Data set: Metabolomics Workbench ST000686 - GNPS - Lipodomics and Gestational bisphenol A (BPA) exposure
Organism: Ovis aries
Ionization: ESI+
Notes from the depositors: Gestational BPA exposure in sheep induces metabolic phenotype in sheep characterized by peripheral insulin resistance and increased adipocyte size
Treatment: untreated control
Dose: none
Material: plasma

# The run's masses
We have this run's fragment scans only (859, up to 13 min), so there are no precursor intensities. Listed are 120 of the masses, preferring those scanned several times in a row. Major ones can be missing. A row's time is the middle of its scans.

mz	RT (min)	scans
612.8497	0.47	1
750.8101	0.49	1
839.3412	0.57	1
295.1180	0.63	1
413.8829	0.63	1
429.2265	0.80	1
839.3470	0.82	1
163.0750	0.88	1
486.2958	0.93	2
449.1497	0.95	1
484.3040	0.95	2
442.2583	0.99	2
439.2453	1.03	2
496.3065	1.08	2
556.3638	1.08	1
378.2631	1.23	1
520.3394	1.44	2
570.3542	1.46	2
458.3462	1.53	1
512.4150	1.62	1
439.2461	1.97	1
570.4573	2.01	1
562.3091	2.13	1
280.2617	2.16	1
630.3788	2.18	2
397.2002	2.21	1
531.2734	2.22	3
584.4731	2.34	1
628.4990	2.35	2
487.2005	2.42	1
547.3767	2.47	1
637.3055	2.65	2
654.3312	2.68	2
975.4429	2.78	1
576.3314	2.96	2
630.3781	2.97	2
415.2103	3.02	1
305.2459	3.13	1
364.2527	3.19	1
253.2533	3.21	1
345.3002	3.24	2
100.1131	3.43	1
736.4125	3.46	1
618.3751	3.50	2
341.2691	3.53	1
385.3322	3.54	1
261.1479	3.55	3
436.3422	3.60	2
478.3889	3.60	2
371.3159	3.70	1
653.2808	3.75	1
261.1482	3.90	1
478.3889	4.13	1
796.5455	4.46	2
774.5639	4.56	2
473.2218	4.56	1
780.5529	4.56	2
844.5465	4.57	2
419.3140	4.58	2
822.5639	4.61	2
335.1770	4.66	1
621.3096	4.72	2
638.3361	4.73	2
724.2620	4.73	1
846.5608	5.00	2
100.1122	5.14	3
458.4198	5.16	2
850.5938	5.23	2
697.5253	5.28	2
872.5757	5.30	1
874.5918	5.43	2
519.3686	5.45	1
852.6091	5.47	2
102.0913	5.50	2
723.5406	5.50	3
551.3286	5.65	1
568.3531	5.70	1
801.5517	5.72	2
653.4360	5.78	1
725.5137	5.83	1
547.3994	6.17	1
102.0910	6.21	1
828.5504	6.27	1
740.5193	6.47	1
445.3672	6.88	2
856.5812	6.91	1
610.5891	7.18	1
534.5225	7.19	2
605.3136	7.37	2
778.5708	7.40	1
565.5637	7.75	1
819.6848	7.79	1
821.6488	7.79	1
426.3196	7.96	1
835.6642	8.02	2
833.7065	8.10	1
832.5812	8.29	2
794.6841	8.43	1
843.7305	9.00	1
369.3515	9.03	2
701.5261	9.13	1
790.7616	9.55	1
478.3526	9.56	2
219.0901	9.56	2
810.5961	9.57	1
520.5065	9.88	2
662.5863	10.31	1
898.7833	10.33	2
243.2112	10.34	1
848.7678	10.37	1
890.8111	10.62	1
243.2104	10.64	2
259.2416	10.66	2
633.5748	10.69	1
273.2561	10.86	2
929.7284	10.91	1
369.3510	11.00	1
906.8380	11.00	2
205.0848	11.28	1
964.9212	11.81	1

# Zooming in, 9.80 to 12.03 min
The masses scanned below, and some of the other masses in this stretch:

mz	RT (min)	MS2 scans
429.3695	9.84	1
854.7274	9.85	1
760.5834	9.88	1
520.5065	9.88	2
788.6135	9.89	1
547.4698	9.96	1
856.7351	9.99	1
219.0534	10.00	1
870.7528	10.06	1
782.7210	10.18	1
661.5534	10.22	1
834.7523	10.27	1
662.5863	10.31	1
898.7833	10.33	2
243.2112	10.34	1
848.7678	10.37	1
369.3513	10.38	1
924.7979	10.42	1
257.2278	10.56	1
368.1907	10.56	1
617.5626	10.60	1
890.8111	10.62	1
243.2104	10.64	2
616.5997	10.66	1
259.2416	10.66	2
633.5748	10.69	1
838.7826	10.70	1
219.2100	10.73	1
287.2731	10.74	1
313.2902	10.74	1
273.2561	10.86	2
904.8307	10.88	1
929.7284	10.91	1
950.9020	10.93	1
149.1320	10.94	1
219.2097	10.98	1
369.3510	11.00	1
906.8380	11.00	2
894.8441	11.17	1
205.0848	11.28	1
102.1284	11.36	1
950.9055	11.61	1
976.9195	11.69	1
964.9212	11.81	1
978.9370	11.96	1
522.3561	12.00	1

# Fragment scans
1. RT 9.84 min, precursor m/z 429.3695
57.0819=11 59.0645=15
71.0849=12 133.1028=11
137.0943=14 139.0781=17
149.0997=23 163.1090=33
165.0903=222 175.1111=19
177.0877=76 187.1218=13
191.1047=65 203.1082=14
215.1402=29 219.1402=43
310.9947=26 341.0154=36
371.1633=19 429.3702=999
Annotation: Ion formula C29H49O2+; adduct and structure open. This scan alone may not settle the call.

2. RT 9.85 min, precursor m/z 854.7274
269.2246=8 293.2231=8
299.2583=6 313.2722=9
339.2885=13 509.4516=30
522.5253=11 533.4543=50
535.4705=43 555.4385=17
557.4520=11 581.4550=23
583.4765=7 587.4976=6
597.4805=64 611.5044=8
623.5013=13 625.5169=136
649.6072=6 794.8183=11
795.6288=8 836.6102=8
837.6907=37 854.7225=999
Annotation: Ion formula probably C54H96NO6+. Confidence 0.62.
Peaks:
m/z 854.7225 C54H96NO6+ (precursor)
m/z 837.6907 C54H93O6+ (loss of NH3)
m/z 649.6072 C42H81O4+
m/z 625.5169 C41H69O4+
m/z 623.5013 C41H67O4+
m/z 611.5044 C40H67O4+
m/z 581.4550 C38H61O4+
m/z 557.4520 C36H61O4+
m/z 555.4385 C36H59O4+
m/z 535.4705 C34H63O4+
m/z 533.4543 C34H61O4+
m/z 522.5253 C34H68NO2+
m/z 509.4516 C32H61O4+
m/z 339.2885 C21H39O3+
m/z 313.2722 C19H37O3+
m/z 299.2583 C18H35O3+
m/z 269.2246 C20H29+

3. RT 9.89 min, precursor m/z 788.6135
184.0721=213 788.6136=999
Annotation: Ion C44H87NO8P+, likely [M+H]+ of C44H86NO8P; structure open. Confidence 0.91.
Peaks:
m/z 788.6136 C44H87NO8P+ (precursor)
m/z 184.0721 C5H15NO4P+

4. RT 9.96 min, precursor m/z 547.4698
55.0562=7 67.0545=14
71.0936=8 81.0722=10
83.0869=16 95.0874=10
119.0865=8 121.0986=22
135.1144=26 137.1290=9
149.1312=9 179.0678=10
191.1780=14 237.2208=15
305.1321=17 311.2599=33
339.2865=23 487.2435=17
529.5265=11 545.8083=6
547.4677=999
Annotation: Ion formula probably C35H63O4+.

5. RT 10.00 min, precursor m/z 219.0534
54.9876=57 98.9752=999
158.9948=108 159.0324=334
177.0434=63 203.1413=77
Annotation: Likely metal adduct ion. Confidence 0.60.

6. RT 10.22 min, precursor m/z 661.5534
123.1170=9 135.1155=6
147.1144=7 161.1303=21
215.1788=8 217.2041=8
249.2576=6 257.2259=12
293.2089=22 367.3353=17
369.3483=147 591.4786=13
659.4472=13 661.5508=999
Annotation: Ion formula probably C45H73O3+. Another ion of the same compound would help confirm this. Confidence 0.71.
Peaks:
m/z 661.5508 C45H73O3+ (precursor)
m/z 591.4786 C40H63O3+ (loss of C5H10)
m/z 369.3483 C27H45+
m/z 367.3353 C27H43+
m/z 293.2089 C18H29O3+
m/z 257.2259 C19H29+
m/z 249.2576 C18H33+
m/z 215.1788 C16H23+
m/z 135.1155 C10H15+
m/z 123.1170 C9H15+

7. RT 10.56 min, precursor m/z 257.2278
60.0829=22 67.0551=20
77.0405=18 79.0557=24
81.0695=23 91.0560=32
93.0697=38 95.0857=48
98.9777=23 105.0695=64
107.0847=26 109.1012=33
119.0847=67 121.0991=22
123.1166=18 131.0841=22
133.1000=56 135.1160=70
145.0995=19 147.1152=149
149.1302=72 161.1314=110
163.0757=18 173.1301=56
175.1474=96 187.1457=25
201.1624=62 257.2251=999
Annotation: Ion formula C19H29+; adduct and structure open. Confidence 1.00.
Structure candidates, most likely first:
Androstane-3,17-diol, CC12CCC3C(CCC4CC(O)CCC43C)C1CCC2O as [M+H-2H2O]+: 0.16
CC12CCCC1C1CC=C3CC(O)CCC3(C)C1CC2 as [M+H-H2O]+: 0.09
CC12CCCC=C1CCC1C2CCC2(C)C(O)CCC12 as [M+H-H2O]+: 0.09
none of these: 0.66
Peaks:
m/z 257.2251 C19H29+ (precursor)
m/z 201.1624 C15H21+ (loss of C4H8)
m/z 175.1474 C13H19+ (loss of C6H10)
m/z 161.1314 C12H17+ (loss of C7H12)
m/z 135.1160 C10H15+
m/z 133.1000 C10H13+
m/z 131.0841 C10H11+
m/z 123.1166 C9H15+
m/z 119.0847 C9H11+
m/z 109.1012 C8H13+
m/z 107.0847 C8H11+
m/z 105.0695 C8H9+
m/z 95.0857 C7H11+
m/z 93.0697 C7H9+
m/z 81.0695 C6H9+
m/z 67.0551 C5H7+

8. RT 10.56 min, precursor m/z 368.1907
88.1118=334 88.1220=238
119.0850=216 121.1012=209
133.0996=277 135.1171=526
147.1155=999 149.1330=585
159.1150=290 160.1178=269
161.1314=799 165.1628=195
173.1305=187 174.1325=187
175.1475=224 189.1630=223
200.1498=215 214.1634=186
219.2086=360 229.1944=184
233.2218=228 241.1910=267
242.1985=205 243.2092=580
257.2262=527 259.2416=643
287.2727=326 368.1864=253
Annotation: Low-mass fragments fit 149.1330 C11H17+, 135.1171 C10H15+, 121.1012 C9H13+, 119.0850 C9H11+, 88.1118 C5H14N+.

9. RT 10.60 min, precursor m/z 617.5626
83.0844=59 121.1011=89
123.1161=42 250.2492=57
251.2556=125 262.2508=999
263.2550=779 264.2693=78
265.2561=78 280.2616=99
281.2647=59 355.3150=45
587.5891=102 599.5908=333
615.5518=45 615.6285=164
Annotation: Low-mass fragments fit 121.1011 C9H13+, 83.0844 C6H11+.

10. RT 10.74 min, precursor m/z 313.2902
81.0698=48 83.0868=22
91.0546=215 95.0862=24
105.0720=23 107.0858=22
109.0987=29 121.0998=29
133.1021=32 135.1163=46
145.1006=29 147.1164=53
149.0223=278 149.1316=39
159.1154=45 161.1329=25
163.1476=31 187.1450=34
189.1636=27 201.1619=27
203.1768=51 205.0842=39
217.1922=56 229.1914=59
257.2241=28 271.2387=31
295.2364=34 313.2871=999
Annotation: Low-mass fragments fit 161.1329 C12H17+, 147.1164 C11H15+, 133.1021 C10H13+, 107.0858 C8H11+, 95.0862 C7H11+, 91.0546 C7H7+, 81.0698 C6H9+.

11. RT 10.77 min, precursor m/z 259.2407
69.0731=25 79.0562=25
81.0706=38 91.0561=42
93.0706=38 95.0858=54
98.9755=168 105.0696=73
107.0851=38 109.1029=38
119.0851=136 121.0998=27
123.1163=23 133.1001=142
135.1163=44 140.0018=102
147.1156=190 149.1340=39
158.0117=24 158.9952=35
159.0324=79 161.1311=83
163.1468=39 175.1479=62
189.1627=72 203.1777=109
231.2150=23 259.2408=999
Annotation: Ion formula probably C19H31+. Confidence 0.65.
Structure candidates for C19H32O [M+H-H2O]+, most likely first:
CCCC=CCC=CCC=CC=CC(O)CCCCC (in silico): 0.07
CCC=CCC=CC=CC(O)CC=CCCCCCC (in silico): 0.04
CCCC=CCC=CC=CC(O)CC=CCCCCC (in silico): 0.03
none of these: 0.86
Peaks:
m/z 259.2408 C19H31+ (precursor)
m/z 203.1777 C15H23+ (loss of C4H8)
m/z 189.1627 C14H21+ (loss of C5H10)
m/z 175.1479 C13H19+ (loss of C6H12)
m/z 163.1468 C12H19+ (loss of C7H12)
m/z 161.1311 C12H17+ (loss of C7H14)
m/z 147.1156 C11H15+
m/z 135.1163 C10H15+
m/z 133.1001 C10H13+
m/z 123.1163 C9H15+
m/z 121.0998 C9H13+
m/z 119.0851 C9H11+
m/z 107.0851 C8H11+
m/z 105.0696 C8H9+
m/z 95.0858 C7H11+
m/z 93.0706 C7H9+
m/z 81.0706 C6H9+

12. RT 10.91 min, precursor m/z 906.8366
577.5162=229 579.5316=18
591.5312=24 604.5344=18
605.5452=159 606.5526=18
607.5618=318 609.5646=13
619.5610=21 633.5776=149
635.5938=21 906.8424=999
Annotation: Ion formula probably C57H110NO6+.

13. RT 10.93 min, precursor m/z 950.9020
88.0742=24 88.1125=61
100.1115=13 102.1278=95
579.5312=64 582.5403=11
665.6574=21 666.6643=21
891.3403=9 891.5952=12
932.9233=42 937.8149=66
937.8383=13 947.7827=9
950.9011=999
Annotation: Ion formula C60H120NO6+; adduct and structure open. This scan alone may not settle the call. Confidence 0.92.
Peaks:
m/z 950.9011 C60H120NO6+ (precursor)
m/z 582.5403 C36H72NO4+
m/z 579.5312 C37H71O4+

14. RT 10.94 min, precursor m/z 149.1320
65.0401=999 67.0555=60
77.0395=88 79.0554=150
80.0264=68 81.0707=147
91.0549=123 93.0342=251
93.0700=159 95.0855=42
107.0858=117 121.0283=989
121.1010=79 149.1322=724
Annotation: Ion formula C11H17+; adduct and structure open.

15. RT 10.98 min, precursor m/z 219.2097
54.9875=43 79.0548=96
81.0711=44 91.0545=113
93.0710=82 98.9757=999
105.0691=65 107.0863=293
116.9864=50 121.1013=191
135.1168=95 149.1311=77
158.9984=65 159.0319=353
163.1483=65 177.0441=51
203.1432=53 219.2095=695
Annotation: Ion formula probably C16H27+.

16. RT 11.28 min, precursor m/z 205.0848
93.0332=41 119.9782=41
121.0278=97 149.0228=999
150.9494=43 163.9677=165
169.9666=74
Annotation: Likely Monobutyl phthalate, CCCCOC(=O)c1ccccc1C(=O)O or a close isomer (C12H14O4, [M+H-H2O]+). Confidence 0.81.
Structure candidates for C12H14O4 [M+H-H2O]+, most likely first:
Monobutyl phthalate, CCCCOC(=O)c1ccccc1C(=O)O: 0.39
none of these: 0.61
Peaks:
m/z 149.0228 C8H5O3+ (loss of C4H8)
m/z 121.0278 C7H5O2+ (loss of C5H8O)
m/z 93.0332 C6H5O+

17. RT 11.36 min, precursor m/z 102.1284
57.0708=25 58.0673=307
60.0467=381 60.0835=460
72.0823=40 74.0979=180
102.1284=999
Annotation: Ion formula probably C6H16N+. Some main peaks are unassigned, so the spectrum may be mixed.

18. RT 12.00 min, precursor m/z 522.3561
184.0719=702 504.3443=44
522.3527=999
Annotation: Tentative formulas, best first: C33H48NO4+ 0.48; C26H53NO7P+ 0.43.

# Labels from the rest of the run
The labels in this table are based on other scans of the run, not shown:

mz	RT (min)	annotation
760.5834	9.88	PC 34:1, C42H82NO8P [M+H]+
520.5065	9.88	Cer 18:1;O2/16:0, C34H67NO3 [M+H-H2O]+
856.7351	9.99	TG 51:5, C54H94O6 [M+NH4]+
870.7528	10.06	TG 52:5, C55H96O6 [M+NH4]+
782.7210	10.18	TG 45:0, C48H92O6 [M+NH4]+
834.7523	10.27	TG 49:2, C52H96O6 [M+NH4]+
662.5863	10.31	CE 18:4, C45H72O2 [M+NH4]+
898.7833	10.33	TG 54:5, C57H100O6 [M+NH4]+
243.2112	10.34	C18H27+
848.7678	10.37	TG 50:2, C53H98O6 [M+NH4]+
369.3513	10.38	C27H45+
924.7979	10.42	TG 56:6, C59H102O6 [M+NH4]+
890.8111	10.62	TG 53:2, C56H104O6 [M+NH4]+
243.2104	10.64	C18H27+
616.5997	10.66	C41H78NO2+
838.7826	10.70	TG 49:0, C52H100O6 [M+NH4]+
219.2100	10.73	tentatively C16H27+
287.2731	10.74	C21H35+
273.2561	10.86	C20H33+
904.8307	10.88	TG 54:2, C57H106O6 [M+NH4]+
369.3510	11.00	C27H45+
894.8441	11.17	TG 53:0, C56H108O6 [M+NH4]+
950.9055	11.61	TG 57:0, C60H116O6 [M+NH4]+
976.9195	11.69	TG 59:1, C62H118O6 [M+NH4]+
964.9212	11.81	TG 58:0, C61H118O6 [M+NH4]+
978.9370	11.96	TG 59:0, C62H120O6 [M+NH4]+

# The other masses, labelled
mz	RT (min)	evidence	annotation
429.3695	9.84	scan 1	probably C29H49O2+
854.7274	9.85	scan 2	tentatively C54H96NO6+
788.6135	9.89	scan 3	probably C44H86NO8P [M+H]+
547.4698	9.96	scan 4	tentatively C35H63O4+
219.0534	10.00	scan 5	probably a metal adduct ion
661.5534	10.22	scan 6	tentatively C45H73O3+
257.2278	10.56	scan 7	C19H29+
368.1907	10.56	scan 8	unknown
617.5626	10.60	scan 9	unknown
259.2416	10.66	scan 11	tentatively C19H31+
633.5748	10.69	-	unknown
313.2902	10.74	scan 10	unknown
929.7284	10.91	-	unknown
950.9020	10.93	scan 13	probably C60H120NO6+
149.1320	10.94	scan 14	probably C11H17+
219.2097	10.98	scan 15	tentatively C16H27+
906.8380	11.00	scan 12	perhaps an isotope peak of C57H110NO6+
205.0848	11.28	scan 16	likely Monobutyl phthalate or an isomer, C12H14O4 [M+H-H2O]+, usually a lab contaminant
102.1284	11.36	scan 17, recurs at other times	tentatively C6H16N+ (the spectrum may be mixed) (perhaps background, or a peak's tail)
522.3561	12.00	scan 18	unknown